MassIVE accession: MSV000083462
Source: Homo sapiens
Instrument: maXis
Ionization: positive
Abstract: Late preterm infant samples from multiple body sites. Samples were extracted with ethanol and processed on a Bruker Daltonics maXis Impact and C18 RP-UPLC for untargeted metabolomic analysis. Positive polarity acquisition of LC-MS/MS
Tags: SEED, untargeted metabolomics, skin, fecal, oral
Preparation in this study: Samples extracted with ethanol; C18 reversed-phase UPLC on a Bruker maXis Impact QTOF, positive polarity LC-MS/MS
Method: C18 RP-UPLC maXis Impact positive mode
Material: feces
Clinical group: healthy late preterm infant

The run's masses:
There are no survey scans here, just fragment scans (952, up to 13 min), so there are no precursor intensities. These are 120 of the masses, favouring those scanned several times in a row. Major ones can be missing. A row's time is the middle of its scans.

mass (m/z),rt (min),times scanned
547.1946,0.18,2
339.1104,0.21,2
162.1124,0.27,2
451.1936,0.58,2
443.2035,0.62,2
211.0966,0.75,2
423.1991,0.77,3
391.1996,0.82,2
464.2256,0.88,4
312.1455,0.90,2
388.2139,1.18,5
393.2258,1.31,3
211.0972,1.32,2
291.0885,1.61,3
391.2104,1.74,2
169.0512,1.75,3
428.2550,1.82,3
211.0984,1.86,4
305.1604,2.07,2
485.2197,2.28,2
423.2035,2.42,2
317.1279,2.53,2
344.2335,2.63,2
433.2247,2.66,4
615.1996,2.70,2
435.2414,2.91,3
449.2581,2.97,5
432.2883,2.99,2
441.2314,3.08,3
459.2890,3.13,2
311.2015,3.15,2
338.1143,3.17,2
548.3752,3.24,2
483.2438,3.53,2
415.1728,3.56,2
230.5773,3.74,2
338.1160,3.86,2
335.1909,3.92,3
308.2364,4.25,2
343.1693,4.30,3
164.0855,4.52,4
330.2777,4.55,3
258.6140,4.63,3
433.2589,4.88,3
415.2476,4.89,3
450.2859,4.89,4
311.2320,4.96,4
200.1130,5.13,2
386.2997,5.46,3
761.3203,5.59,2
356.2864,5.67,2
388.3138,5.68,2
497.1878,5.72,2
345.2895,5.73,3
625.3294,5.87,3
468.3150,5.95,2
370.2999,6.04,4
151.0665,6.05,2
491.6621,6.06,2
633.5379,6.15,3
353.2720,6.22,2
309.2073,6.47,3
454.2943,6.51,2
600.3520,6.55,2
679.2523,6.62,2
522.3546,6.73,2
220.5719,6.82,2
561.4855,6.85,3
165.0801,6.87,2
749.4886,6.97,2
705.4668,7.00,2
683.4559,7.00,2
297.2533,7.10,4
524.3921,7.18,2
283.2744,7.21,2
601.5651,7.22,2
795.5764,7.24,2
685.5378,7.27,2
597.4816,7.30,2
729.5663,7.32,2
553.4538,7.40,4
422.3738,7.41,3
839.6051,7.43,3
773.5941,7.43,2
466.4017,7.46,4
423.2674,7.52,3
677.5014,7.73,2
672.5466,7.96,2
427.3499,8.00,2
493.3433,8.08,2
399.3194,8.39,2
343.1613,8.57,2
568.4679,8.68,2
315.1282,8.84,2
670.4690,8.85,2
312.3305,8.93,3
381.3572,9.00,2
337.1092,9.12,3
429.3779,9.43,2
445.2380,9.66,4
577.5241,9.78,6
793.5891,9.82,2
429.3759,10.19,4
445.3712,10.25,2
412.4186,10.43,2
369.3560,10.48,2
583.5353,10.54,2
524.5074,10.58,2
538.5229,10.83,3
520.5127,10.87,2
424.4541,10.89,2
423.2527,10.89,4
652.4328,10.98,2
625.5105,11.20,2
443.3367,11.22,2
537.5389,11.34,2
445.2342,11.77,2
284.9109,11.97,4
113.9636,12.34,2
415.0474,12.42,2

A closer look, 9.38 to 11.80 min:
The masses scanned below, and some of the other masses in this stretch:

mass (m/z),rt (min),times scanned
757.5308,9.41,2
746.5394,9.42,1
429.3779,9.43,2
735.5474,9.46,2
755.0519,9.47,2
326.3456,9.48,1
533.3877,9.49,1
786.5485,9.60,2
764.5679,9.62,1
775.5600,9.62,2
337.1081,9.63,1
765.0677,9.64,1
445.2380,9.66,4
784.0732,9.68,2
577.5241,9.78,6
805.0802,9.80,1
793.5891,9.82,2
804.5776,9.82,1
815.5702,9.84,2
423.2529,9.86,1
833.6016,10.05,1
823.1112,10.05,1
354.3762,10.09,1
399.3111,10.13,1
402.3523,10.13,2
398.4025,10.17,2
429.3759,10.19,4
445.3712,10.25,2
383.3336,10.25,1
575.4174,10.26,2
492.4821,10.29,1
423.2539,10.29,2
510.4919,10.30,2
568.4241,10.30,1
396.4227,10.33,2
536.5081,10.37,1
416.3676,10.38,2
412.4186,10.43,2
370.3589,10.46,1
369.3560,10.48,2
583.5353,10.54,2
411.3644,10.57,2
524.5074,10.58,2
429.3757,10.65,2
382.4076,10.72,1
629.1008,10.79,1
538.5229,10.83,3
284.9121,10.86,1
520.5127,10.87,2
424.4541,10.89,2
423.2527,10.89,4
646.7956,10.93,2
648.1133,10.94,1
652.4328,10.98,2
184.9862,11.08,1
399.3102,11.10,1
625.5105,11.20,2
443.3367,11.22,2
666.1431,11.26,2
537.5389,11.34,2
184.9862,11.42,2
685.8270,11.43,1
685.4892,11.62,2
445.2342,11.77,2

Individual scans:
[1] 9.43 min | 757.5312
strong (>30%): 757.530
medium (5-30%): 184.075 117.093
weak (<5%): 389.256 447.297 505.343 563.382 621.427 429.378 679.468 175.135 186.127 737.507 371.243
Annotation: Ion formula probably C42H75N2NaO6P+. This ion alone may not settle the call. Confidence 0.83.
Peaks: 117.093 = C6H13O2+ | 429.378 = C29H49O2+ | 757.530 = C42H75N2NaO6P+ (precursor)

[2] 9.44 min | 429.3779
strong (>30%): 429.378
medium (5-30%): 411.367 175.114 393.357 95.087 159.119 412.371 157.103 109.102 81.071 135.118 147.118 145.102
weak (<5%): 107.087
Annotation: Tentatively CCC(CCC(C)C1CCC2C3C(=O)C=C4CC(O)CCC4(C)C3CCC12C)C(C)C or a related isomer (C29H48O2, [M+H]+). Confidence 0.51. Class: Steroids and steroid derivatives.
Possible structures for C29H48O2 [M+H]+ (probability): CCC(CCC(C)C1CCC2C3C(=O)C=C4CC(O)CCC4(C)C3CCC12C)C(C)C, p=35% | CCC(CCC(C)C1CCC2C3C(C=O)=C4CC(O)CCC4(C)C3CCC12C)C(C)C, p=7% | Stigmastane-3,6-dione, CCC(CCC(C)C1CCC2C3CC(=O)C4CC(=O)CCC4(C)C3CCC12C)C(C)C, p=5% | something else, p=53%
Peaks: 81.071 = C6H9+ | 95.087 = C7H11+ | 107.087 = C8H11+ | 109.102 = C8H13+ | 135.118 = C10H15+ | 145.102 = C11H13+ | 147.118 = C11H15+ | 157.103 = C12H13+ | 159.119 = C12H15+ | 175.114 = C12H15O+ | 393.357 = C29H45+ (2 H2O lost) | 411.367 = C29H47O+ (H2O lost) | 429.378 = C29H49O2+ (precursor)

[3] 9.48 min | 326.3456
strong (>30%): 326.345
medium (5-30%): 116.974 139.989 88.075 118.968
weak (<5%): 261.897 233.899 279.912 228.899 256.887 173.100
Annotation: Ion formula probably C21H44NO+. This scan alone may not settle the call.

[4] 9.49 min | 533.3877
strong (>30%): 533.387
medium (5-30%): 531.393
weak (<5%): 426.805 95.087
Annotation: Ion formula probably C30H54NaO6+. This ion alone may not settle the call.

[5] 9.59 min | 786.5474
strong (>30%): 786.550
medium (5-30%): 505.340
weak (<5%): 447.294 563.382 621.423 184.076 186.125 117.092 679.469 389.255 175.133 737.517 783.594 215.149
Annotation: Ion formula probably C44H78NNaO7P+. This ion alone may not settle the call. Confidence 0.75.
Peaks: 117.092 = C6H13O2+ | 175.133 = C9H19O3+ | 186.125 = C11H17NNa+ | 621.423 = C34H63NaO6P+ | 786.550 = C44H78NNaO7P+ (precursor)

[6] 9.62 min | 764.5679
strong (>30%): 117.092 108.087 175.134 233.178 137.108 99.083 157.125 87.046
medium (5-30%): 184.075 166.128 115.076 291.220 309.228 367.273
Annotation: Ion formula probably C44H79NO7P+. This scan alone may not settle the call. Confidence 0.52.
Peaks: 87.046 = C4H7O2+ | 99.083 = C6H11O+ | 115.076 = C6H11O2+ | 117.092 = C6H13O2+ | 175.134 = C9H19O3+ | 233.178 = C12H25O4+

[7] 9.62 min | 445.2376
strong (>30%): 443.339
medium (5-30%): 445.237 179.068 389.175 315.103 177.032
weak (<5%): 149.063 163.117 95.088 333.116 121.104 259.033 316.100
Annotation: Ion formula probably C20H39NaO7P+. This scan alone may not settle the call. Some main peaks are unassigned, so the spectrum may be mixed.

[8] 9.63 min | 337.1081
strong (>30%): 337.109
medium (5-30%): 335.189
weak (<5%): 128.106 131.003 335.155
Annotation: Ion formula probably C18H18NaO5+. This scan alone may not settle the call.

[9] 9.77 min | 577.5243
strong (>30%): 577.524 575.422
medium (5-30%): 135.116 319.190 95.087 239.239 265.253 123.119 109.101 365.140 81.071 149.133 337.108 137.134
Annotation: Ion formula probably C37H69O4+. This scan alone may not settle the call.

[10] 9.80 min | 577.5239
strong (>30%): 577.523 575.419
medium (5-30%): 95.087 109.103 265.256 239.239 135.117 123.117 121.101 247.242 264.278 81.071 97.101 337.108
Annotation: Ion formula probably C37H69O4+. This scan alone may not settle the call. Confidence 0.82.
Peaks: 81.071 = C6H9+ | 95.087 = C7H11+ | 97.101 = C7H13+ | 109.103 = C8H13+ | 121.101 = C9H13+ | 123.117 = C9H15+ | 135.117 = C10H15+ | 239.239 = C16H31O+ | 247.242 = C18H31+ | 265.256 = C18H33O+ | 577.523 = C37H69O4+ (precursor)

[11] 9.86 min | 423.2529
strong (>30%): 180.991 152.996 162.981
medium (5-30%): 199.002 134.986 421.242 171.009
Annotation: Ion C20H40O7P+, likely [M+H]+ of C20H39O7P; structure open. This scan alone may not settle the call. Confidence 0.78.
Possible structures for C20H39O7P [M+H]+ (probability): dibutyl 2-dibutoxyphosphorylbutanedioate, CCCCOC(=O)CC(C(=O)OCCCC)P(=O)(OCCCC)OCCCC, p=26% | (1,4-dioctoxy-1,4-dioxobutan-2-yl)phosphonic acid, CCCCCCCCOC(=O)CC(C(=O)OCCCCCCCC)P(=O)(O)O, p=10% | something else, p=64%
Peaks: 134.986 = C3H4O4P+ | 152.996 = C3H6O5P+ | 162.981 = C4H4O5P+ | 180.991 = C4H6O6P+

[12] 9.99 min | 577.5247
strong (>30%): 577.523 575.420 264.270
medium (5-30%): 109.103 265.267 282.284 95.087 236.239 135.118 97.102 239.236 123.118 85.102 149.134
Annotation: Ion formula probably C37H69O4+. This scan alone may not settle the call.

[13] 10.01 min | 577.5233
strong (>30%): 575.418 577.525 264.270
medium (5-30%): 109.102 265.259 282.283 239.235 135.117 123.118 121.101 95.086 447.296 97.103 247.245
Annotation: Ion formula probably C37H69O4+. This scan alone may not settle the call.

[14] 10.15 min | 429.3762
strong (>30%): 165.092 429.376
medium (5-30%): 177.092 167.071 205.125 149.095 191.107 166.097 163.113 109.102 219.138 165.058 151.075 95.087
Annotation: Ion formula probably C29H49O2+. Confidence 0.58.
Peaks: 95.087 = C7H11+ | 109.102 = C8H13+ | 149.095 = C10H13O+ | 151.075 = C9H11O2+ | 163.113 = C11H15O+ | 165.092 = C10H13O2+ | 177.092 = C11H13O2+ | 191.107 = C12H15O2+ | 205.125 = C13H17O2+ | 219.138 = C14H19O2+ | 429.376 = C29H49O2+ (precursor)

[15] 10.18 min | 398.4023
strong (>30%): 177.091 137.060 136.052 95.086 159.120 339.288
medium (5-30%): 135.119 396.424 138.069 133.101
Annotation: Composition C25H52NO2+; not identified further. This scan alone may not settle the call.

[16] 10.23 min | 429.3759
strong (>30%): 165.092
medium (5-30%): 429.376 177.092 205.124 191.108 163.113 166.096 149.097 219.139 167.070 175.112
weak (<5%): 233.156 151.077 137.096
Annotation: Ion formula probably C29H49O2+. This scan alone may not settle the call. Confidence 0.82.
Possible structures for C29H48O2 [M+H]+ (probability): C=C(C)CCCC(C)CCCC(C)CCCC1(C)CCc2c(C)c(O)c(C)c(C)c2O1, p=28% | something else, p=72%
Peaks: 137.096 = C9H13O+ | 149.097 = C10H13O+ | 151.077 = C9H11O2+ | 163.113 = C11H15O+ | 165.092 = C10H13O2+ | 175.112 = C12H15O+ | 177.092 = C11H13O2+ | 191.108 = C12H15O2+ | 205.124 = C13H17O2+ | 219.139 = C14H19O2+ | 233.156 = C15H21O2+ | 429.376 = C29H49O2+ (precursor)

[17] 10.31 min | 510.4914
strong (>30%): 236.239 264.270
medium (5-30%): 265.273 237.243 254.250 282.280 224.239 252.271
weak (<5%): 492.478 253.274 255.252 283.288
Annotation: A weak lead: Cer 32:1;O2, C32H63NO3, [M+H]+. This scan alone may not settle the call. Confidence 0.62.
Peaks: 224.239 = C15H30N+ | 236.239 = C16H30N+ | 252.271 = C17H34N+ | 254.250 = C16H32NO+ | 264.270 = C18H34N+ | 282.280 = C18H36NO+ | 492.478 = C32H62NO2+ (H2O lost)

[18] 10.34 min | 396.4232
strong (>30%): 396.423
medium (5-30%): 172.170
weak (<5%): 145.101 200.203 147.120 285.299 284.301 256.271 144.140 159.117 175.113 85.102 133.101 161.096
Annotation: Ion formula probably C26H54NO+.

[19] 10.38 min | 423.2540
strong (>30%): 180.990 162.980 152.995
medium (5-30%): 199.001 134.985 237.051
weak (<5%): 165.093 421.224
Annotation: Ion C20H40O7P+, likely [M+H]+ of C20H39O7P; structure open. This scan alone may not settle the call. Confidence 0.77.
Possible structures for C20H39O7P [M+H]+ (probability): dibutyl 2-dibutoxyphosphorylbutanedioate, CCCCOC(=O)CC(C(=O)OCCCC)P(=O)(OCCCC)OCCCC, p=26% | (1,4-dioctoxy-1,4-dioxobutan-2-yl)phosphonic acid, CCCCCCCCOC(=O)CC(C(=O)OCCCCCCCC)P(=O)(O)O, p=10% | something else, p=64%
Peaks: 134.985 = C3H4O4P+ | 152.995 = C3H6O5P+ | 162.980 = C4H4O5P+ | 180.990 = C4H6O6P+ | 199.001 = C4H8O7P+ | 237.051 = C8H14O6P+

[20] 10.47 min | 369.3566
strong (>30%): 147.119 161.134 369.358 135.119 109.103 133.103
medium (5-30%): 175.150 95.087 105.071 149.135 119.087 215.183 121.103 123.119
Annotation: Ion C27H45+, likely [M+H-2H2O]+ of C27H48O2; structure open. Confidence 0.73. Class: Steroids and steroid derivatives. This scan alone may not settle the call.
Possible structures for C27H48O2 [M+H-2H2O]+ (probability): 5-beta-cholestan-3-beta,6-beta-diol, CC(C)CCCC(C)C1CCC2C3CC(O)C4CC(O)CCC4(C)C3CCC12C, p=10% | CC(C)CCCC(C)C1CCC2C3CCC4CC(O)CC(O)C4(C)C3CCC12C, p=5% | 5beta-cholestane-3alpha,7alpha-diol, CC(C)CCCC(C)C1CCC2C3C(O)CC4CC(O)CCC4(C)C3CCC12C, p=4% | 5alpha-Hydroxycholesterol, CC(C)CCCC(C)C1CCC2C3CCC4(O)CC(O)CCC4(C)C3CCC12C, p=4% | something else, p=77%
Peaks: 95.087 = C7H11+ | 105.071 = C8H9+ | 109.103 = C8H13+ | 119.087 = C9H11+ | 121.103 = C9H13+ | 123.119 = C9H15+ | 133.103 = C10H13+ | 135.119 = C10H15+ | 147.119 = C11H15+ | 149.135 = C11H17+ | 161.134 = C12H17+ | 175.150 = C13H19+ | 215.183 = C16H23+ | 369.358 = C27H45+ (precursor)

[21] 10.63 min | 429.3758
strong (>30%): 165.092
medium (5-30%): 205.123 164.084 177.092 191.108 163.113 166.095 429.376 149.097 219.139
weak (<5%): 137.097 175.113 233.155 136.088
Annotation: Ion C29H49O2+, likely [M+H]+ of C29H48O2; structure open. Confidence 0.74. Class: Prenol lipids.
Peaks: 137.097 = C9H13O+ | 149.097 = C10H13O+ | 163.113 = C11H15O+ | 165.092 = C10H13O2+ | 175.113 = C12H15O+ | 177.092 = C11H13O2+ | 191.108 = C12H15O2+ | 205.123 = C13H17O2+ | 219.139 = C14H19O2+ | 429.376 = C29H49O2+ (precursor)

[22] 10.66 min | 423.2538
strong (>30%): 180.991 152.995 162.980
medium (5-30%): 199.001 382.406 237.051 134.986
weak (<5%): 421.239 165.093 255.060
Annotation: Tentatively dibutyl 2-dibutoxyphosphorylbutanedioate, CCCCOC(=O)CC(C(=O)OCCCC)P(=O)(OCCCC)OCCCC (C20H39O7P, [M+H]+). This scan alone may not settle the call. Confidence 0.55.
Possible structures for C20H39O7P [M+H]+ (probability): dibutyl 2-dibutoxyphosphorylbutanedioate, CCCCOC(=O)CC(C(=O)OCCCC)P(=O)(OCCCC)OCCCC, p=55% | something else, p=45%
Peaks: 134.986 = C3H4O4P+ | 152.995 = C3H6O5P+ | 162.980 = C4H4O5P+ | 165.093 = C10H13O2+ | 180.991 = C4H6O6P+ | 237.051 = C8H14O6P+

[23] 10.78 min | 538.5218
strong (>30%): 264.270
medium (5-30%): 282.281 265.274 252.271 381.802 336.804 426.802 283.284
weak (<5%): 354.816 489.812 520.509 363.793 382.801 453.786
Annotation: Likely the lipid Cer 34:1;O2 (C34H67NO3, [M+H]+). Confidence 0.76.
Peaks: 252.271 = C17H34N+ | 264.270 = C18H34N+ | 282.281 = C18H36NO+

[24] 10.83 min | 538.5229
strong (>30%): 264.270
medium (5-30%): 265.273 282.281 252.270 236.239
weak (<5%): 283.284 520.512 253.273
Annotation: A weak lead: Cer 34:1;O2, C34H67NO3, [M+H]+. This scan alone may not settle the call. Confidence 0.62.
Peaks: 236.239 = C16H30N+ | 252.270 = C17H34N+ | 264.270 = C18H34N+ | 282.281 = C18H36NO+

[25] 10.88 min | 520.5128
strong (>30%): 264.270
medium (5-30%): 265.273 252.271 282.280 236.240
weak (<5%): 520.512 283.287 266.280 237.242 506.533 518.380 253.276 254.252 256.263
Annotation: Elutes with scan 23, and the two masses fit one molecule, C34H67NO3, as [M+H]+ there and [M+H-H2O]+ here. Likely the lipid Cer 34:1;O2 (C34H67NO3, [M+H-H2O]+). Confidence 0.72.
Peaks: 236.240 = C16H30N+ | 252.271 = C17H34N+ | 264.270 = C18H34N+ | 282.280 = C18H36NO+ | 520.512 = C34H66NO2+ (precursor)

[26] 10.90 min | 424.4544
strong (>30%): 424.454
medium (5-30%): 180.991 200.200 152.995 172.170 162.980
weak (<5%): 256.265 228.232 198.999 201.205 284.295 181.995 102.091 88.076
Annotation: Composition C28H58NO+; not identified further. This scan alone may not settle the call.

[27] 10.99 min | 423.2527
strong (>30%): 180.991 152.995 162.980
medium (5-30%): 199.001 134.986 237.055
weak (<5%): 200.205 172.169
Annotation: Tentatively dibutyl 2-dibutoxyphosphorylbutanedioate, CCCCOC(=O)CC(C(=O)OCCCC)P(=O)(OCCCC)OCCCC (C20H39O7P, [M+H]+). This scan alone may not settle the call. Confidence 0.56.
Possible structures for C20H39O7P [M+H]+ (probability): dibutyl 2-dibutoxyphosphorylbutanedioate, CCCCOC(=O)CC(C(=O)OCCCC)P(=O)(OCCCC)OCCCC, p=56% | something else, p=44%
Peaks: 134.986 = C3H4O4P+ | 152.995 = C3H6O5P+ | 162.980 = C4H4O5P+ | 180.991 = C4H6O6P+ | 199.001 = C4H8O7P+ | 237.055 = C8H14O6P+

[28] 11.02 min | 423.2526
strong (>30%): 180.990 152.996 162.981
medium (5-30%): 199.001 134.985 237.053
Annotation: Tentatively dibutyl 2-dibutoxyphosphorylbutanedioate, CCCCOC(=O)CC(C(=O)OCCCC)P(=O)(OCCCC)OCCCC (C20H39O7P, [M+H]+). This scan alone may not settle the call. Confidence 0.57.
Possible structures for C20H39O7P [M+H]+ (probability): dibutyl 2-dibutoxyphosphorylbutanedioate, CCCCOC(=O)CC(C(=O)OCCCC)P(=O)(OCCCC)OCCCC, p=57% | something else, p=43%
Peaks: 134.985 = C3H4O4P+ | 152.996 = C3H6O5P+ | 162.981 = C4H4O5P+ | 180.990 = C4H6O6P+ | 237.053 = C8H14O6P+

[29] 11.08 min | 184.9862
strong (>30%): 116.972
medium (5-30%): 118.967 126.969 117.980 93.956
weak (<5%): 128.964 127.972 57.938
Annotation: Reads as inorganic or metal-containing ion. Confidence 0.80.

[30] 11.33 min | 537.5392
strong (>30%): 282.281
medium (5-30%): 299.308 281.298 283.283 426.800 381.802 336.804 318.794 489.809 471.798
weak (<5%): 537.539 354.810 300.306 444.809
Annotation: Tentatively N-[2-(hexadecanoylamino)ethyl]hexadecanamide, CCCCCCCCCCCCCCCC(=O)NCCNC(=O)CCCCCCCCCCCCCCC or a related isomer (C34H68N2O2, [M+H]+). Confidence 0.66. Class: Fatty Acyls.
Peaks: 281.298 = C18H37N2+ | 282.281 = C18H36NO+ | 299.308 = C18H39N2O+ | 537.539 = C34H69N2O2+ (precursor)

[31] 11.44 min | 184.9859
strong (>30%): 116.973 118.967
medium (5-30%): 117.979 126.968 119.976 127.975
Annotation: Reads as inorganic or metal-containing ion. Confidence 0.80.

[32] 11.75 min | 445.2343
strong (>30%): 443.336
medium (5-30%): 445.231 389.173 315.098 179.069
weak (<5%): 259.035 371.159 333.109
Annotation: Ion formula probably C20H39NaO7P+. This scan alone may not settle the call. Some main peaks are unassigned, so the spectrum may be mixed.

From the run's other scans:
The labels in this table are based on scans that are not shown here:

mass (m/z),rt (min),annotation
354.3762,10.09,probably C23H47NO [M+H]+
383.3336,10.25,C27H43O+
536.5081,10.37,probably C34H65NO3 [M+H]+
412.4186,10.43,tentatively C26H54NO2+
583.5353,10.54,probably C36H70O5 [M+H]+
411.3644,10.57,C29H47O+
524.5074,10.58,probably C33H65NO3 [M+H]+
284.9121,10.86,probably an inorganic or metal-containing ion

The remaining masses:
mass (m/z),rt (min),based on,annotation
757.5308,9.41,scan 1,tentatively C42H75N2NaO6P+
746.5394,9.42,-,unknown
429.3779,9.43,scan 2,"tentatively CCC(CCC(C)C1CCC2C3C(=O)C=C4CC(O)CCC4(C)C3CCC12C)C(C)C or an isomer, C29H48O2 [M+H]+"
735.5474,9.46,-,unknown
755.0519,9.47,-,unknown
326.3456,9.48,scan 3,tentatively C21H44NO+
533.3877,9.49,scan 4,tentatively C30H54NaO6+
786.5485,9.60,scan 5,tentatively C44H78NNaO7P+
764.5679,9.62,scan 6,tentatively C44H79NO7P+
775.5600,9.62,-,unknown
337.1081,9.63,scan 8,tentatively C18H18NaO5+
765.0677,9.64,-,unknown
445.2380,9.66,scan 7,tentatively C20H39NaO7P+ (the spectrum may be mixed)
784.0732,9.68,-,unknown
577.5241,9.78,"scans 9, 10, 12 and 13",tentatively C37H69O4+
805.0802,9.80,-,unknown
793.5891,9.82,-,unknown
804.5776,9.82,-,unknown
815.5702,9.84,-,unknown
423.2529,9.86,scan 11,probably C20H39O7P [M+H]+
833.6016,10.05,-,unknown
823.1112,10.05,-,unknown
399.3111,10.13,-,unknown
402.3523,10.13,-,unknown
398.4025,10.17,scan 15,probably C25H52NO2+
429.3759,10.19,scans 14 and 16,tentatively C29H49O2+
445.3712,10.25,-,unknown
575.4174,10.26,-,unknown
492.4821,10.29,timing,probably [M+H-H2O]+ of the molecule that gives 510.4919 (tentatively Cer 32:1;O2)
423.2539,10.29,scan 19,probably C20H39O7P [M+H]+
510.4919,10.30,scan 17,"tentatively Cer 32:1;O2, C32H63NO3 [M+H]+"
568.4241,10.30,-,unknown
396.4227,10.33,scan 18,tentatively C26H54NO+
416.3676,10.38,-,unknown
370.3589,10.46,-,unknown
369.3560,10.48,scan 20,probably C27H48O2 [M+H-2H2O]+
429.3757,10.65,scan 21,probably C29H48O2 [M+H]+
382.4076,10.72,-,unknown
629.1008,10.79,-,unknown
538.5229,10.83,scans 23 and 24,"likely Cer 34:1;O2, C34H67NO3 [M+H]+"
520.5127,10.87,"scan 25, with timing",probably [M+H-H2O]+ of the molecule that gives 538.5229 (likely Cer 34:1;O2)
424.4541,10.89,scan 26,probably C28H58NO+
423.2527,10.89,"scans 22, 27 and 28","tentatively dibutyl 2-dibutoxyphosphorylbutanedioate, C20H39O7P [M+H]+, usually a lab contaminant"
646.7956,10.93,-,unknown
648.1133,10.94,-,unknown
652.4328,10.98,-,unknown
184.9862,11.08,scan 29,probably an inorganic or metal-containing ion
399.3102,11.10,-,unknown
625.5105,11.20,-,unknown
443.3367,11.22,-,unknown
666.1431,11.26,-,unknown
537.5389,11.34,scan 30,"tentatively N-[2-(hexadecanoylamino)ethyl]hexadecanamide or an isomer, C34H68N2O2 [M+H]+, usually a lab contaminant"
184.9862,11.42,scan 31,probably an inorganic or metal-containing ion
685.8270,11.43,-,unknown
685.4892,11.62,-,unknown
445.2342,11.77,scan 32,tentatively C20H39NaO7P+ (the spectrum may be mixed)

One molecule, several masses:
- At 10.30 min, 2 masses probably come from one molecule, tentatively Cer 32:1;O2 (C32H63NO3): 510.4919 [M+H]+ and 492.4821 [M+H-H2O]+.
- At 10.83 min, 2 masses probably come from one molecule, likely Cer 34:1;O2 (C34H67NO3): 538.5229 [M+H]+ and 520.5127 [M+H-H2O]+.